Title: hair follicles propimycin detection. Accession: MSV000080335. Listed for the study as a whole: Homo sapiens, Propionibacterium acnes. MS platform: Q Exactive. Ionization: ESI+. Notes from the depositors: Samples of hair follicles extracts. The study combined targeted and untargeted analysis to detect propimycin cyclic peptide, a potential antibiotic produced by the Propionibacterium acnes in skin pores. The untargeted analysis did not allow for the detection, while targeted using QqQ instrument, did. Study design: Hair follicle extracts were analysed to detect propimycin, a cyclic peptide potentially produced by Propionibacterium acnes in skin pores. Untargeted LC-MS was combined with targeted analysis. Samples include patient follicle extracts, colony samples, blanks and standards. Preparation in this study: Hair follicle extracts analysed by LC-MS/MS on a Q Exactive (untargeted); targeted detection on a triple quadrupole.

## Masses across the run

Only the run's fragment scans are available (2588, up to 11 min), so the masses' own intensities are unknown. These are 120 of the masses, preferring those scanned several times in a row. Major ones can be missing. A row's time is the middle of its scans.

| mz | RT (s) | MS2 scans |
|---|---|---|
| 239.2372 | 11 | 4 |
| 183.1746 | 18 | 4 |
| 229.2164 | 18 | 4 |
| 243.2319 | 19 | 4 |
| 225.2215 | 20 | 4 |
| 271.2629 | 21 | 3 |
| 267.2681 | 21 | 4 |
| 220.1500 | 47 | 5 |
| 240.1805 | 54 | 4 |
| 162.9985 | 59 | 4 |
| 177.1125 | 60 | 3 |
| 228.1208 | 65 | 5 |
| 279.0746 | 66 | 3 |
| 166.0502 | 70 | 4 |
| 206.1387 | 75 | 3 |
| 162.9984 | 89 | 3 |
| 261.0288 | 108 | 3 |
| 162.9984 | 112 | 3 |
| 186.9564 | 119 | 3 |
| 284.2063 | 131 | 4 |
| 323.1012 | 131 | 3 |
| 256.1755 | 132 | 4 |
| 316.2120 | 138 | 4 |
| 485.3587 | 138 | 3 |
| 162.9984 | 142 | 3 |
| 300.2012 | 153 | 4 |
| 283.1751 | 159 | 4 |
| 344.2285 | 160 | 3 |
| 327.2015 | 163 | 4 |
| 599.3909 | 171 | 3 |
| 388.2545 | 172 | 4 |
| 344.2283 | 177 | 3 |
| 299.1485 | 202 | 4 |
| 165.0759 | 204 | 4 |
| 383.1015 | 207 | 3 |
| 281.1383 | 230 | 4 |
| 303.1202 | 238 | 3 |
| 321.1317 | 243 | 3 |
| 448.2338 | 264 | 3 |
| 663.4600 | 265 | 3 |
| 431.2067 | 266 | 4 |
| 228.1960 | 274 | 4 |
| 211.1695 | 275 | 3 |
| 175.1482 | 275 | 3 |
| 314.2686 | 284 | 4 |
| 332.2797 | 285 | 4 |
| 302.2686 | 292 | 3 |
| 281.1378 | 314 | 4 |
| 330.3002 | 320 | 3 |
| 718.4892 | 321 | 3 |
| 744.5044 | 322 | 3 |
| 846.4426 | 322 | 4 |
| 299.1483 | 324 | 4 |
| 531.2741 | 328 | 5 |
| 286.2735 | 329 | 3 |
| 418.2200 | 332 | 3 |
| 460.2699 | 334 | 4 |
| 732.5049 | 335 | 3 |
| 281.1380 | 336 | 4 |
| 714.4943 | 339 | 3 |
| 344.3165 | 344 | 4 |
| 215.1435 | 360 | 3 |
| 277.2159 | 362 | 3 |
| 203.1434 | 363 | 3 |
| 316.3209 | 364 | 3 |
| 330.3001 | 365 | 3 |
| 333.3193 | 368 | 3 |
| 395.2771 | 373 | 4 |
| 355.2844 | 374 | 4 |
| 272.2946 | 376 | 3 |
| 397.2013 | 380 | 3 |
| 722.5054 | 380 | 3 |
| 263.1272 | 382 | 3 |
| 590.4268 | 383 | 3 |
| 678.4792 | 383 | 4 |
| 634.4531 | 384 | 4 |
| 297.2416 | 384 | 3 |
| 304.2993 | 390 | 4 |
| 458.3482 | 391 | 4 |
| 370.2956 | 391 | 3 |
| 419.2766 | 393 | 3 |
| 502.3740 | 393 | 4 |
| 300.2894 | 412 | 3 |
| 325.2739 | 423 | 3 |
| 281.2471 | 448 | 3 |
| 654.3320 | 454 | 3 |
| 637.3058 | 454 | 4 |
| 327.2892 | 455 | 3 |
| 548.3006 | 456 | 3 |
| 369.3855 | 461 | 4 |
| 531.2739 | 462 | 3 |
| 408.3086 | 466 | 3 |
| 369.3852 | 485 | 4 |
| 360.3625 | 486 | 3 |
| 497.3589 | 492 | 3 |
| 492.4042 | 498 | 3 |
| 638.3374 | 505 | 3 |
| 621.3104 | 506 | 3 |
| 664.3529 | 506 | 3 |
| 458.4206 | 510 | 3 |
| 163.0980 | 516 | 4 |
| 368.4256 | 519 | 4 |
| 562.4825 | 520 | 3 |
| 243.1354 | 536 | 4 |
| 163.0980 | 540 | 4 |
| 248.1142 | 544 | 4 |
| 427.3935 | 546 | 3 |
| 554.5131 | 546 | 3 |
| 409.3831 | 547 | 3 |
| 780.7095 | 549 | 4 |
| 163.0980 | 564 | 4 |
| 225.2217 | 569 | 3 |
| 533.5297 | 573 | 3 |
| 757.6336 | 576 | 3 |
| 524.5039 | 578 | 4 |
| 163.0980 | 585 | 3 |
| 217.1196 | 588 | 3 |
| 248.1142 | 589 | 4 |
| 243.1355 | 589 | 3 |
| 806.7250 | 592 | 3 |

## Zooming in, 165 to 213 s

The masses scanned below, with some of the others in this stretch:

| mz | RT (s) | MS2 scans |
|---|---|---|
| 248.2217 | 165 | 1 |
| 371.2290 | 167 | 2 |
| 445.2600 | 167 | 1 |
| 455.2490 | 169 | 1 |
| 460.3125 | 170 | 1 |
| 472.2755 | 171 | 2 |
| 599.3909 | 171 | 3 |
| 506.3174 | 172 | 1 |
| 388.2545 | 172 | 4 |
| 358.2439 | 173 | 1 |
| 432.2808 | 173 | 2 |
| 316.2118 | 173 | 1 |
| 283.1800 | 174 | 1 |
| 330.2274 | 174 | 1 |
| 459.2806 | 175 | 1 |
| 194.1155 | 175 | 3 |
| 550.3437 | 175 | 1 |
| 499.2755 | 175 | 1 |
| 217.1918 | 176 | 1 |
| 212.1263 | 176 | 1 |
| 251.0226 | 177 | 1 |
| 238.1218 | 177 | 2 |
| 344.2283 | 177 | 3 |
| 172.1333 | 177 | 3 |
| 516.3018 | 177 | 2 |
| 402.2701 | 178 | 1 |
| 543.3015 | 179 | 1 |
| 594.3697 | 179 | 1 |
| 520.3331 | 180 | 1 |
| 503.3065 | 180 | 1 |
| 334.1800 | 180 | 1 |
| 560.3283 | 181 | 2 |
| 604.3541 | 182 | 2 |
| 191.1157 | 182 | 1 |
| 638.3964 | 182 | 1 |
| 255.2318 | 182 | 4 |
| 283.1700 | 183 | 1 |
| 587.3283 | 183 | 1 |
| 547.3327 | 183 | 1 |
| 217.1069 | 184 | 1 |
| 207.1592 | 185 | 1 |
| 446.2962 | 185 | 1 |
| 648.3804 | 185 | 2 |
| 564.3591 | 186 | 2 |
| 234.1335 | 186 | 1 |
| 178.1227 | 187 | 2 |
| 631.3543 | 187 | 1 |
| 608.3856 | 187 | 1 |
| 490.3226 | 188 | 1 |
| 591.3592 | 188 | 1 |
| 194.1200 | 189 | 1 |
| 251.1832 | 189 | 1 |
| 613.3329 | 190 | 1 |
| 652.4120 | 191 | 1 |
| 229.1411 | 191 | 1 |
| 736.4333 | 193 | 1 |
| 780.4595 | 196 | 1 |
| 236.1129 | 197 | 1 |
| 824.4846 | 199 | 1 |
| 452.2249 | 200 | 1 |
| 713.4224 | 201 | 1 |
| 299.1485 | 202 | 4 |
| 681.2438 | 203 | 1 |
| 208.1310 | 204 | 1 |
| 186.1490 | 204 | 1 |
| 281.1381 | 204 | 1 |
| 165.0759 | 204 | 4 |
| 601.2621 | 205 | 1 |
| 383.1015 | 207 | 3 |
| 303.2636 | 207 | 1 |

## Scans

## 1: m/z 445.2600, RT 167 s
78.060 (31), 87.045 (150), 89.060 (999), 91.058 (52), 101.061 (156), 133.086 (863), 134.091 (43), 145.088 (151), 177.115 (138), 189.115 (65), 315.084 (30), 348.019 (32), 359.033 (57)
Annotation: Fragments with one fitting formula: 133.086 C6H13O3+, 89.060 C4H9O2+. No confident formula. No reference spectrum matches.

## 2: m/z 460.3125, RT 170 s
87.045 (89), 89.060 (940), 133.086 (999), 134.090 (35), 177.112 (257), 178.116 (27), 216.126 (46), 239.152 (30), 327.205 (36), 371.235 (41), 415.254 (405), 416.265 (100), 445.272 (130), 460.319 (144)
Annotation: [M+NH4]+ of C20H42O10; best candidate, uncertain: PEG-10EO, CCOCCOCCOCCOCCOCCOCCOCCOCCOCCO. Confidence 0.54.
Structure candidates for C20H42O10 [M+NH4]+, most likely first: PEG-10EO, CCOCCOCCOCCOCCOCCOCCOCCOCCOCCO 54% | other 46%
Annotated peaks: 87.045 C4H7O2+ | 89.060 C4H9O2+ | 133.086 C6H13O3+ | 177.112 C8H17O4+ | 415.254 C18H39O10+ (C2H7N lost)

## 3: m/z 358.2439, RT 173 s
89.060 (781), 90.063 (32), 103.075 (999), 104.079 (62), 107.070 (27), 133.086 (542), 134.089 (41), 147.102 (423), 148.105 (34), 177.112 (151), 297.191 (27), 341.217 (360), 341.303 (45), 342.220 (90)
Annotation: Likely COCCOCCOCCOCCOCCOCCOCCO (C15H32O8, [M+NH4]+). Confidence 0.76. Class: Organooxygen compounds.
Structure candidates for C15H32O8 [M+NH4]+, most likely first: COCCOCCOCCOCCOCCOCCOCCO 76% | other 24%
Annotated peaks: 89.060 C4H9O2+ | 103.075 C5H11O2+ | 133.086 C6H13O3+ | 147.102 C7H15O3+ | 177.112 C8H17O4+ | 341.217 C15H33O8+ (NH3 lost)

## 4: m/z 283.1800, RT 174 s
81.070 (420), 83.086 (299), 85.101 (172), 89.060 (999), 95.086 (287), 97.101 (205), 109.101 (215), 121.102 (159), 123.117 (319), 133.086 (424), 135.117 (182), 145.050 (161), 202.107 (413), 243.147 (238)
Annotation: Fragments with one fitting formula: 133.086 C6H13O3+, 109.101 C8H13+, 97.101 C7H13+, 95.086 C7H11+, 89.060 C4H9O2+, 85.101 C6H13+, 83.086 C6H11+, 81.070 C6H9+. No confident formula. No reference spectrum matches.

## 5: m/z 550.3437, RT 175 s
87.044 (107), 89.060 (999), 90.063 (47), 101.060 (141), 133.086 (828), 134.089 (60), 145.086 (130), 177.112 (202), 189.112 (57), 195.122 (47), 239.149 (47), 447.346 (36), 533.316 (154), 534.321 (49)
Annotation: Tentatively OCCOCCOCCOCC(COCCOCCO)(COCCOCCO)COCCOCCO or a related isomer (C23H48O13, [M+NH4]+). Confidence 0.51.
Annotated peaks: 87.044 C4H7O2+ | 89.060 C4H9O2+ | 101.060 C5H9O2+ | 133.086 C6H13O3+ | 145.086 C7H13O3+ | 177.112 C8H17O4+ | 189.112 C9H17O4+ | 195.122 C8H19O5+ | 239.149 C10H23O6+ | 533.316 C23H49O13+ (NH3 lost)

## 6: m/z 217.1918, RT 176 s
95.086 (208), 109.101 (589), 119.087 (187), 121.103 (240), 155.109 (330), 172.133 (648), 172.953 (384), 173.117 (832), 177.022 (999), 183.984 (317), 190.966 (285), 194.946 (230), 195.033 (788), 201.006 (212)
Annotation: The ion at 109.101 would be the monomer if this is a proton-bound dimer. Neutral losses: C2H7N to 172.133. Fragments with one fitting formula: 172.133 C9H18NO2+, 109.101 C8H13+. No confident formula. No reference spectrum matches.

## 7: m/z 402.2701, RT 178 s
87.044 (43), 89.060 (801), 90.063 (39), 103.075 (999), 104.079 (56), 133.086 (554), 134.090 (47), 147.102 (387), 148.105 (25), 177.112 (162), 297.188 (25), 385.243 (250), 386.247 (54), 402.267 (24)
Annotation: Likely COCCOCCOCCOCCOCCOCCOCCOCCO (C17H36O9, [M+NH4]+). Confidence 0.77.
Structure candidates for C17H36O9 [M+NH4]+, most likely first: COCCOCCOCCOCCOCCOCCOCCOCCO 77% | other 23%
Annotated peaks: 87.044 C4H7O2+ | 89.060 C4H9O2+ | 103.075 C5H11O2+ | 133.086 C6H13O3+ | 147.102 C7H15O3+ | 177.112 C8H17O4+ | 385.243 C17H37O9+ (NH3 lost) | 402.267 precursor

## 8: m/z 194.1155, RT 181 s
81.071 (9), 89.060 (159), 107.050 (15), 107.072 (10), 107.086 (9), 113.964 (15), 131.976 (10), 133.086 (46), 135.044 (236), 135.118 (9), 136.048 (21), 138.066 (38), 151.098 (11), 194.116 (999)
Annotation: Ion formula C9H17NNaO2+; adduct and structure open. Another ion of the same compound would help confirm this.

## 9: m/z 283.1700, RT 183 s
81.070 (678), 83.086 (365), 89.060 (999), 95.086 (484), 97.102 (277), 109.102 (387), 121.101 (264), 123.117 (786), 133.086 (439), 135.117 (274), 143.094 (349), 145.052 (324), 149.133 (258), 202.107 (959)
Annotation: Fragments with one fitting formula: 149.133 C11H17+, 133.086 C6H13O3+, 95.086 C7H11+, 89.060 C4H9O2+, 83.086 C6H11+, 81.070 C6H9+. No confident formula. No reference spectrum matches.

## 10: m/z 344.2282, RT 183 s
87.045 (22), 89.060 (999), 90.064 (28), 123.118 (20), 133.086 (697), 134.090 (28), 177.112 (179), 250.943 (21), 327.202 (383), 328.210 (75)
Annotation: Best structure, with high confidence: heptaethylene glycol, OCCOCCOCCOCCOCCOCCOCCO (C14H30O8, [M+NH4]+). Confidence 0.96. Class: Organooxygen compounds.
Structure candidates for C14H30O8 [M+NH4]+, most likely first: heptaethylene glycol, OCCOCCOCCOCCOCCOCCOCCO 96% | other 4%
Annotated peaks: 89.060 C4H9O2+ | 133.086 C6H13O3+ | 177.112 C8H17O4+ | 327.202 C14H31O8+ (NH3 lost)

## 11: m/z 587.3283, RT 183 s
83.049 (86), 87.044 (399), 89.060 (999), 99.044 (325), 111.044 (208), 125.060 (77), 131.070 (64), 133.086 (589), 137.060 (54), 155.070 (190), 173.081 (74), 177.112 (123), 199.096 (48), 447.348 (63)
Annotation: C26H51O14+; most likely C26H50O14 as [M+H]+. No structure assigned. Confidence 0.89.
Structure candidates for C26H50O14 [M+H]+, most likely first: OCCOCCOCCOCCOCCOC1COC2C(OCCOCCOCCOCCOCCO)COC12 (in silico) 9% | O=C(CCCCC(=O)OCCOCCOCCOCCOCCO)OCCOCCOCCOCCOCCO (in silico) 4% | other 87%
Annotated peaks: 83.049 C5H7O+ | 87.044 C4H7O2+ | 89.060 C4H9O2+ | 99.044 C5H7O2+ | 111.044 C6H7O2+ | 125.060 C7H9O2+ | 131.070 C6H11O3+ | 133.086 C6H13O3+ | 137.060 C8H9O2+ | 155.070 C8H11O3+ | 173.081 C8H13O4+ | 177.112 C8H17O4+ | 199.096 C10H15O4+

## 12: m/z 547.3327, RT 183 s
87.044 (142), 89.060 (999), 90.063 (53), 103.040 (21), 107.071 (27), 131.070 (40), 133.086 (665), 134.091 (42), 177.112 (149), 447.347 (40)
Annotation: Likely dodecaethylene glycol, OCCOCCOCCOCCOCCOCCOCCOCCOCCOCCOCCOCCO (C24H50O13, [M+H]+). Confidence 0.84. Class: Organooxygen compounds.
Structure candidates for C24H50O13 [M+H]+, most likely first: dodecaethylene glycol, OCCOCCOCCOCCOCCOCCOCCOCCOCCOCCOCCOCCO 84% | other 16%
Annotated peaks: 87.044 C4H7O2+ | 89.060 C4H9O2+ | 131.070 C6H11O3+ | 133.086 C6H13O3+ | 177.112 C8H17O4+

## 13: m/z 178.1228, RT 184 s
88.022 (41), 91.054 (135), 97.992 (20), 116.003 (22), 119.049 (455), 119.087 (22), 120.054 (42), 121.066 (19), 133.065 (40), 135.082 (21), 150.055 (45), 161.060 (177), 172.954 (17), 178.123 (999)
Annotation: Ion formula C11H16NO+; adduct and structure open. Confidence 1.00.
Annotated peaks: 91.054 C7H7+ (C4H9NO lost) | 119.049 C8H7O+ (C3H9N lost) | 133.065 C9H9O+ (C2H7N lost) | 178.123 precursor

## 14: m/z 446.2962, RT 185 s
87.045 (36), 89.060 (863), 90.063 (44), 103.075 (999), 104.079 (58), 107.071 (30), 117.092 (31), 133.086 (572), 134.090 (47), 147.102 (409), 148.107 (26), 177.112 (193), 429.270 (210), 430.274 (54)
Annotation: Likely nonaethylene glycol monomethyl ether, COCCOCCOCCOCCOCCOCCOCCOCCOCCO (C19H40O10, [M+NH4]+). Confidence 0.73. Class: Organooxygen compounds.
Structure candidates for C19H40O10 [M+NH4]+, most likely first: nonaethylene glycol monomethyl ether, COCCOCCOCCOCCOCCOCCOCCOCCOCCO 73% | other 27%
Annotated peaks: 89.060 C4H9O2+ | 103.075 C5H11O2+ | 133.086 C6H13O3+ | 147.102 C7H15O3+ | 177.112 C8H17O4+ | 429.270 C19H41O10+ (NH3 lost)

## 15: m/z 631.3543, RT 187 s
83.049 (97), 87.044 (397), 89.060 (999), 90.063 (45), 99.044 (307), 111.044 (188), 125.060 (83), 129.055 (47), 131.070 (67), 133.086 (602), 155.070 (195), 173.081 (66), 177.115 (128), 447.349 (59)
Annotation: C28H55O15+; most likely C28H54O15 as [M+H]+. No structure assigned. Confidence 0.85.
Structure candidates for C28H54O15 [M+H]+, most likely first: OCCOCCOCCOCCOCCOCCOC1COC2C(OCCOCCOCCOCCOCCO)COC12 (in silico) 17% | other 83%
Annotated peaks: 83.049 C5H7O+ | 87.044 C4H7O2+ | 89.060 C4H9O2+ | 99.044 C5H7O2+ | 111.044 C6H7O2+ | 125.060 C7H9O2+ | 129.055 C6H9O3+ | 131.070 C6H11O3+ | 133.086 C6H13O3+ | 155.070 C8H11O3+ | 173.081 C8H13O4+

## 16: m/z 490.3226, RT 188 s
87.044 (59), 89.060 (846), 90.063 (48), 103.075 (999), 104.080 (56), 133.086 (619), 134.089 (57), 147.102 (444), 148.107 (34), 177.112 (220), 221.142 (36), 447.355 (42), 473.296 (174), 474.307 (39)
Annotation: Likely COCCOCCOCCOCCOCCOCCOCCOCCOCCOCCO (C21H44O11, [M+NH4]+). Confidence 0.75. Class: Organooxygen compounds.
Structure candidates for C21H44O11 [M+NH4]+, most likely first: COCCOCCOCCOCCOCCOCCOCCOCCOCCOCCO 75% | other 25%
Annotated peaks: 87.044 C4H7O2+ | 89.060 C4H9O2+ | 103.075 C5H11O2+ | 133.086 C6H13O3+ | 147.102 C7H15O3+ | 177.112 C8H17O4+ | 473.296 C21H45O11+ (NH3 lost)

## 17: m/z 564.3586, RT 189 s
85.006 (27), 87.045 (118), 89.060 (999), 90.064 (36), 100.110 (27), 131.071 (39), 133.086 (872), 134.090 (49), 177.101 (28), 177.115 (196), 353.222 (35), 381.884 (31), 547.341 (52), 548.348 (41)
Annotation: Appears at about the same time as scan 12, and together they fit one molecule, C24H50O13, as [M+H]+ there and [M+NH4]+ here. Level 2: dodecaethylene glycol | C24H50O13 | [M+NH4]+ | OCCOCCOCCOCCOCCOCCOCCOCCOCCOCCOCCOCCO. Class: Organooxygen compounds.
Annotated peaks: 87.045 C4H7O2+ | 89.060 C4H9O2+ | 131.071 C6H11O3+ | 133.086 C6H13O3+ | 177.115 C11H15NO+•

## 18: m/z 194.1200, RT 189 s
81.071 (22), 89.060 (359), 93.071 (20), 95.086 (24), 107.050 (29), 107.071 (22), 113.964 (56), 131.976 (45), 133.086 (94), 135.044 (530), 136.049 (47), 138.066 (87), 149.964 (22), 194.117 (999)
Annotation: Ion formula C11H16NO2+; adduct and structure open. Confidence 0.92.
Annotated peaks: 81.071 C6H9+ | 95.086 C7H11+ (C4H5NO2 lost) | 135.044 C8H7O2+ (C3H9N lost) | 194.117 precursor

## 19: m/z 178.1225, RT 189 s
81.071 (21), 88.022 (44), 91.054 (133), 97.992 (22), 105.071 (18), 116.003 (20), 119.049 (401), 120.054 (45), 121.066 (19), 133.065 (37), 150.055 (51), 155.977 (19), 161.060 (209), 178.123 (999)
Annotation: Ion formula C11H16NO+; adduct and structure open. Confidence 1.00.
Annotated peaks: 81.071 C6H9+ (C5H7NO lost) | 91.054 C7H7+ (C4H9NO lost) | 105.071 C8H9+ (C3H7NO lost) | 119.049 C8H7O+ (C3H9N lost) | 133.065 C9H9O+ (C2H7N lost) | 178.123 precursor

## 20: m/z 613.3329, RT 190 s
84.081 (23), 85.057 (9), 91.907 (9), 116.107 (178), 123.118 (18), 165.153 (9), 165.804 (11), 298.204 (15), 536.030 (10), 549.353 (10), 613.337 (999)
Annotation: Fragments with one fitting formula: 116.107 C6H14NO+, 84.081 C5H10N+. Formula candidates: C30H49N2O11+, score 0.12. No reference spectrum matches.

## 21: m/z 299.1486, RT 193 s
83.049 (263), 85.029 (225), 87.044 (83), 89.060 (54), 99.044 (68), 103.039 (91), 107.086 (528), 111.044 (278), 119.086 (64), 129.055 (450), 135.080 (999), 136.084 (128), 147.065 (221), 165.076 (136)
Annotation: C15H23O6+; most likely C15H22O6 as [M+H]+. No structure assigned. Confidence 0.97.
Structure candidates for C15H22O6 [M+H]+, most likely first: Cc1ccc(C2OCC(O)C(C(O)C(O)CO)O2)cc1C 9% | Cc1ccc(C2OC(CO)C(O)C(C(O)CO)O2)cc1C 8% | Cc1ccc(C2OCC(O)C(C(O)C(O)CO)O2)c(C)c1 6% | other 77%
Annotated peaks: 83.049 C5H7O+ | 85.029 C4H5O2+ | 87.044 C4H7O2+ | 89.060 C4H9O2+ | 99.044 C5H7O2+ | 103.039 C4H7O3+ | 107.086 C8H11+ | 111.044 C6H7O2+ | 119.086 C9H11+ | 129.055 C6H9O3+ | 135.080 C9H11O+ | 147.065 C6H11O4+ | 165.076 C6H13O5+

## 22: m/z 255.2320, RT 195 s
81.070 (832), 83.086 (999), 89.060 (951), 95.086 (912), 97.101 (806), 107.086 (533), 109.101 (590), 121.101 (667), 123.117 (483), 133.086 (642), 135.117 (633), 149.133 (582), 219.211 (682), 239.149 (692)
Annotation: Ion formula C16H31O2+; adduct and structure open. Confidence 1.00. Class: Fatty Acyls.
Annotated peaks: 81.070 C6H9+ | 83.086 C6H11+ | 95.086 C7H11+ | 97.101 C7H13+ | 107.086 C8H11+ | 109.101 C8H13+ | 219.211 C16H27+ (2 H2O lost)

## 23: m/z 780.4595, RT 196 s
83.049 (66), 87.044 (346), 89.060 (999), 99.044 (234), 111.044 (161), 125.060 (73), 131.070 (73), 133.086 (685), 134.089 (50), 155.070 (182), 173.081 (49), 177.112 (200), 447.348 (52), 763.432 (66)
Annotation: Fragments with one fitting formula: 155.070 C8H11O3+, 133.086 C6H13O3+, 125.060 C7H9O2+, 111.044 C6H7O2+, 99.044 C5H7O2+, 89.060 C4H9O2+, 87.044 C4H7O2+, 83.049 C5H7O+. No confident formula. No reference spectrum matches.

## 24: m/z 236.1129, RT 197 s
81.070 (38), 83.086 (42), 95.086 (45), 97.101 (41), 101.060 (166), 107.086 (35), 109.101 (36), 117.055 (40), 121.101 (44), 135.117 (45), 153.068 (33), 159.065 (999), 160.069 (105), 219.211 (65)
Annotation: [M+NH4]+ of C9H14O6; best candidate, uncertain: triacetin, CC(=O)OCC(COC(C)=O)OC(C)=O. Confidence 0.69.
Structure candidates for C9H14O6 [M+NH4]+, most likely first: triacetin, CC(=O)OCC(COC(C)=O)OC(C)=O 69% | 1,1-diacetyloxypropan-2-yl acetate, CC(=O)OC(C)C(OC(C)=O)OC(C)=O 6% | other 25%
Annotated peaks: 83.086 C6H11+ | 95.086 C7H11+ | 97.101 C7H13+ | 101.060 C5H9O2+ | 159.065 C7H11O4+ (C2H7NO2 lost)

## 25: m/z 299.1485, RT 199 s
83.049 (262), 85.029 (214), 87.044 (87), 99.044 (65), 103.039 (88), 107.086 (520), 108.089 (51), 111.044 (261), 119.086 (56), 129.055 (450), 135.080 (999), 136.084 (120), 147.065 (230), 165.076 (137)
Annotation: C15H23O6+; most likely C15H22O6 as [M+H]+. No structure assigned. Confidence 0.98.
Structure candidates for C15H22O6 [M+H]+, most likely first: Cc1ccc(C2OCC(O)C(C(O)C(O)CO)O2)cc1C 9% | Cc1ccc(C2OC(CO)C(O)C(C(O)CO)O2)cc1C 8% | Cc1ccc(C2OCC(O)C(C(O)C(O)CO)O2)c(C)c1 6% | other 77%
Annotated peaks: 83.049 C5H7O+ | 85.029 C4H5O2+ | 87.044 C4H7O2+ | 99.044 C5H7O2+ | 103.039 C4H7O3+ | 107.086 C8H11+ | 111.044 C6H7O2+ | 119.086 C9H11+ | 129.055 C6H9O3+ | 135.080 C9H11O+ | 147.065 C6H11O4+ | 165.076 C6H13O5+

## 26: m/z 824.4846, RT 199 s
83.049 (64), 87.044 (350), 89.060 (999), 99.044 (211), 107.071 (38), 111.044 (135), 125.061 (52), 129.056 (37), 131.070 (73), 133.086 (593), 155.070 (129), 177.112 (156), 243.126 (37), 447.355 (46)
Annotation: Tentative composition C36H74NO19+. Confidence 0.59.
Structure candidates for C36H70O19 [M+NH4]+, most likely first: OCCOCCOCCOCCOCCOCCOCCOCCOC1COC2C(OCCOCCOCCOCCOCCOCCOCCO)COC12 (in silico) 9% | OCCOCCOCCOCCOCCOCCOCCOCCOCCOC1COC2C(OCCOCCOCCOCCOCCOCCO)COC12 (in silico) 3% | other 88%
Annotated peaks: 83.049 C5H7O+ | 87.044 C4H7O2+ | 89.060 C4H9O2+ | 99.044 C5H7O2+ | 111.044 C6H7O2+ | 131.070 C6H11O3+ | 133.086 C6H13O3+ | 155.070 C8H11O3+ | 177.112 C8H17O4+

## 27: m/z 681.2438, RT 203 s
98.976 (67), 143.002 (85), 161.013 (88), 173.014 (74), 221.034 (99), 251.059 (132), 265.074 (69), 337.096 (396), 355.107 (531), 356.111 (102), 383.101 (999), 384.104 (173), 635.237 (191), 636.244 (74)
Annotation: Neutral losses: CH2O2 to 635.237. Formula candidates: C29H47O14P2+, score 0.13. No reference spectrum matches.

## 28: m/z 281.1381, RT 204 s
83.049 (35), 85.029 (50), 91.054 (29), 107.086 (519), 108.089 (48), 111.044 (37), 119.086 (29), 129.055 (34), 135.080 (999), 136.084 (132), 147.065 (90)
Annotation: Ion formula C15H21O5+; adduct and structure open. Confidence 0.99.
Structure candidates for C15H22O6 [M+H-H2O]+, most likely first: Cc1ccc(C2OC(CO)C(O)C(C(O)CO)O2)cc1C 9% | Cc1ccc(C2OCC(O)C(C(O)C(O)CO)O2)c(C)c1 5% | other 86%
Annotated peaks: 85.029 C4H5O2+ | 107.086 C8H11+ | 135.080 C9H11O+ | 147.065 C6H11O4+

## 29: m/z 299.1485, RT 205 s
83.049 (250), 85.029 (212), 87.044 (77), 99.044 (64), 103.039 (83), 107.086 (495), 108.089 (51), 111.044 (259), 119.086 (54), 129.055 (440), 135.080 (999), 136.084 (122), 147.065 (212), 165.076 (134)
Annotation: C15H23O6+; most likely C15H22O6 as [M+H]+. No structure assigned. Confidence 0.97.
Structure candidates for C15H22O6 [M+H]+, most likely first: Cc1ccc(C2OCC(O)C(C(O)C(O)CO)O2)cc1C 9% | Cc1ccc(C2OC(CO)C(O)C(C(O)CO)O2)cc1C 8% | Cc1ccc(C2OCC(O)C(C(O)C(O)CO)O2)c(C)c1 6% | other 77%
Annotated peaks: 83.049 C5H7O+ | 85.029 C4H5O2+ | 87.044 C4H7O2+ | 99.044 C5H7O2+ | 103.039 C4H7O3+ | 107.086 C8H11+ | 111.044 C6H7O2+ | 119.086 C9H11+ | 129.055 C6H9O3+ | 135.080 C9H11O+ | 147.065 C6H11O4+ | 165.076 C6H13O5+

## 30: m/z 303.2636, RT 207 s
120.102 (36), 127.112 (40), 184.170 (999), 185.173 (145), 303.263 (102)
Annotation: [M]+ of C16H35N2O3; best candidate, uncertain: CCCCCCCC(=O)NCCC[N+](C)(C)CC(O)CO. Confidence 0.51.
Structure candidates for C16H35N2O3 [M]+, most likely first: CCCCCCCC(=O)NCCC[N+](C)(C)CC(O)CO 51% | other 49%
Annotated peaks: 127.112 C8H15O+ | 184.170 C11H22NO+ | 303.263 precursor

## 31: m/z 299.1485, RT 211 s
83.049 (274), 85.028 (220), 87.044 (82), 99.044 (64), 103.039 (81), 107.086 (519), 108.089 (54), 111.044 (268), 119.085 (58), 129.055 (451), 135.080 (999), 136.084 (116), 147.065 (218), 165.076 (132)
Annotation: C15H23O6+; most likely C15H22O6 as [M+H]+. No structure assigned. Confidence 0.97.
Structure candidates for C15H22O6 [M+H]+, most likely first: Cc1ccc(C2OCC(O)C(C(O)C(O)CO)O2)cc1C 9% | Cc1ccc(C2OC(CO)C(O)C(C(O)CO)O2)cc1C 8% | Cc1ccc(C2OCC(O)C(C(O)C(O)CO)O2)c(C)c1 6% | other 77%
Annotated peaks: 83.049 C5H7O+ | 85.028 C4H5O2+ | 87.044 C4H7O2+ | 99.044 C5H7O2+ | 103.039 C4H7O3+ | 107.086 C8H11+ | 111.044 C6H7O2+ | 119.085 C9H11+ | 129.055 C6H9O3+ | 135.080 C9H11O+ | 147.065 C6H11O4+ | 165.076 C6H13O5+

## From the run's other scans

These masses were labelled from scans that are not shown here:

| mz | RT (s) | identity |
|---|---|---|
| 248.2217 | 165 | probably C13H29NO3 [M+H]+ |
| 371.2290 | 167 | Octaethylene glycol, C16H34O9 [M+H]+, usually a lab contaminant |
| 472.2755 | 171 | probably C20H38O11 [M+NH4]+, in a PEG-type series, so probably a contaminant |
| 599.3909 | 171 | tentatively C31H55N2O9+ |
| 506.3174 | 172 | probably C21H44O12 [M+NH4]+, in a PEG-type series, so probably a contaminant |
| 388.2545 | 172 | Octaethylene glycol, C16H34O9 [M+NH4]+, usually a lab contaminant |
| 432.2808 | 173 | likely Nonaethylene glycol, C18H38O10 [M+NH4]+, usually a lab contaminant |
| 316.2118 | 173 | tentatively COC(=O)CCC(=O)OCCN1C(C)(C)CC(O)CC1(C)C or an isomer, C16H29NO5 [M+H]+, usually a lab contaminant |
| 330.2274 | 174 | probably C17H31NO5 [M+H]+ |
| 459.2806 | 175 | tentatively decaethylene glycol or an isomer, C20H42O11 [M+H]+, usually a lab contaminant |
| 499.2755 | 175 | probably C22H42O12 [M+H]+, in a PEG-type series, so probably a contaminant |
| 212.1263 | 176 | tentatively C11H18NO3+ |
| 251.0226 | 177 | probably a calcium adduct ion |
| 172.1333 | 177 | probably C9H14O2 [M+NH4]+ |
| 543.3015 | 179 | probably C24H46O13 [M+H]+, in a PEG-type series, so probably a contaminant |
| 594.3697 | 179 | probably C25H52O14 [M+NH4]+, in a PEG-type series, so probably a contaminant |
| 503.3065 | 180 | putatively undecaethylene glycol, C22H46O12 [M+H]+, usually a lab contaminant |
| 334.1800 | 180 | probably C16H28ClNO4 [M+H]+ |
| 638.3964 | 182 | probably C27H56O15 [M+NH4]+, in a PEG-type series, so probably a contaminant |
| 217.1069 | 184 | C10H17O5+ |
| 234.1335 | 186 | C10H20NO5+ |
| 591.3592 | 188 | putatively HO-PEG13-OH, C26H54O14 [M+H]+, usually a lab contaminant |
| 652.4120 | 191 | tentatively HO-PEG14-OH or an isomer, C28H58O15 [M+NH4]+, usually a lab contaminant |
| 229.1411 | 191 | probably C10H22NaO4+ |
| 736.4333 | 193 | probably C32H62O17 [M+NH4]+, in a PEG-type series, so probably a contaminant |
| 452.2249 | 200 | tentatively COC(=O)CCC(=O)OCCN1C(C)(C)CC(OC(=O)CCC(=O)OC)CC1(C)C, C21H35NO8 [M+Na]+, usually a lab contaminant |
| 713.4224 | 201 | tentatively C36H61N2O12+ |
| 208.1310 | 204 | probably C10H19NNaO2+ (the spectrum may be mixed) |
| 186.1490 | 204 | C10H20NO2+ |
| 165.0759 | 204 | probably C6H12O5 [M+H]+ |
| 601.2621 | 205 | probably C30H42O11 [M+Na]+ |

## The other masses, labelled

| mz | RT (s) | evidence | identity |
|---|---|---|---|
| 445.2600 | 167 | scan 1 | no label |
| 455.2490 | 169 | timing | probably [M+H]+ of the molecule that gives 472.2755 (C20H38O11), in a PEG-type series, so probably a contaminant |
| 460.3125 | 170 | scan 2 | tentatively PEG-10EO, C20H42O10 [M+NH4]+, usually a lab contaminant |
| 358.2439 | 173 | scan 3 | likely COCCOCCOCCOCCOCCOCCOCCO, C15H32O8 [M+NH4]+, usually a lab contaminant |
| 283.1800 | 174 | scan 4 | no label |
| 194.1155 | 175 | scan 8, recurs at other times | probably C9H17NNaO2+ (perhaps background, or a peak's tail) |
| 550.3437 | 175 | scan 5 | tentatively OCCOCCOCCOCC(COCCOCCO)(COCCOCCO)COCCOCCO or an isomer, C23H48O13 [M+NH4]+, usually a lab contaminant |
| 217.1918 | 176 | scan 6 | no label |
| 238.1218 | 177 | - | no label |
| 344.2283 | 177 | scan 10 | heptaethylene glycol, C14H30O8 [M+NH4]+, usually a lab contaminant |
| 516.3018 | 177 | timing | probably [M+NH4]+ of the molecule that gives 499.2755 (C22H42O12), in a PEG-type series, so probably a contaminant |
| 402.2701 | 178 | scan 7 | likely COCCOCCOCCOCCOCCOCCOCCOCCO, C17H36O9 [M+NH4]+, usually a lab contaminant |
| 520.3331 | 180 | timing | probably [M+NH4]+ of the molecule that gives 503.3065 (putatively undecaethylene glycol), usually a lab contaminant |
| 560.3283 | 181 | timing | probably [M+NH4]+ of the molecule that gives 543.3015 (C24H46O13), in a PEG-type series, so probably a contaminant |
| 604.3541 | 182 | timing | probably [M+NH4]+ of the molecule that gives 587.3283 (C26H50O14), in a PEG-type series, so probably a contaminant |
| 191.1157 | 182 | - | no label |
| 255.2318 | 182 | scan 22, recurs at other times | C16H31O2+ (perhaps background, or a peak's tail) |
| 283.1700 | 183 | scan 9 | no label |
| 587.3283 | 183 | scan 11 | probably C26H50O14 [M+H]+, in a PEG-type series, so probably a contaminant |
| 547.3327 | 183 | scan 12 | likely dodecaethylene glycol, C24H50O13 [M+H]+, usually a lab contaminant |
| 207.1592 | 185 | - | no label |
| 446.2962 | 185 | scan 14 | likely nonaethylene glycol monomethyl ether, C19H40O10 [M+NH4]+, usually a lab contaminant |
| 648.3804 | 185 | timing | probably [M+NH4]+ of the molecule that gives 631.3543 (C28H54O15), in a PEG-type series, so probably a contaminant |
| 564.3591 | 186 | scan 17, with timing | probably [M+NH4]+ of the molecule that gives 547.3327 (likely dodecaethylene glycol), usually a lab contaminant |
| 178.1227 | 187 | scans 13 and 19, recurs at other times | C11H16NO+ (perhaps background, or a peak's tail) |
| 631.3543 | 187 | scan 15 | probably C28H54O15 [M+H]+, in a PEG-type series, so probably a contaminant |
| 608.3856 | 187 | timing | probably [M+NH4]+ of the molecule that gives 591.3592 (putatively HO-PEG13-OH), usually a lab contaminant |
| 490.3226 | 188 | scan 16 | likely COCCOCCOCCOCCOCCOCCOCCOCCOCCOCCO, C21H44O11 [M+NH4]+, usually a lab contaminant |
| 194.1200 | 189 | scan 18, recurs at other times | C11H16NO2+ (perhaps background, or a peak's tail) |
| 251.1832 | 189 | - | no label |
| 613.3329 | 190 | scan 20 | no label |
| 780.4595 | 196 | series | likely a PEG-type polymer or detergent, in a series with steps of C2H4O |
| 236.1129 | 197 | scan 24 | tentatively triacetin, C9H14O6 [M+NH4]+ |
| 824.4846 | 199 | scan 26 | tentatively C36H74NO19+, in a PEG-type series, so probably a contaminant |
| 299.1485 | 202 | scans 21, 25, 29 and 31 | probably C15H22O6 [M+H]+ |
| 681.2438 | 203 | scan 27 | no label |
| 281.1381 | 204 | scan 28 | C15H21O5+ |
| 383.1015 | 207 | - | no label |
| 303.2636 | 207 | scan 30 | tentatively CCCCCCCC(=O)NCCC[N+](C)(C)CC(O)CO, C16H35N2O3 [M]+ |

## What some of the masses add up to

- At 171 s, 2 masses probably come from one molecule, C20H38O11, in a PEG-type series, so probably a contaminant: 472.2755 [M+NH4]+ and 455.2490 [M+H]+.
- At 175 s, 2 masses probably come from one molecule, C22H42O12, in a PEG-type series, so probably a contaminant: 499.2755 [M+H]+ and 516.3018 [M+NH4]+.
- At 179 s, 2 masses probably come from one molecule, C24H46O13, in a PEG-type series, so probably a contaminant: 543.3015 [M+H]+ and 560.3283 [M+NH4]+.
- At 180 s, 2 masses probably come from one molecule, putatively undecaethylene glycol (C22H46O12), usually a lab contaminant: 503.3065 [M+H]+ and 520.3331 [M+NH4]+.
- At 183 s, 2 masses probably come from one molecule, C26H50O14, in a PEG-type series, so probably a contaminant: 587.3283 [M+H]+ and 604.3541 [M+NH4]+.
- At 183 s, 2 masses probably come from one molecule, likely dodecaethylene glycol (C24H50O13), usually a lab contaminant: 547.3327 [M+H]+ and 564.3591 [M+NH4]+.
- At 187 s, 2 masses probably come from one molecule, C28H54O15, in a PEG-type series, so probably a contaminant: 631.3543 [M+H]+ and 648.3804 [M+NH4]+.
- At 188 s, 2 masses probably come from one molecule, putatively HO-PEG13-OH (C26H54O14), usually a lab contaminant: 591.3592 [M+H]+ and 608.3856 [M+NH4]+.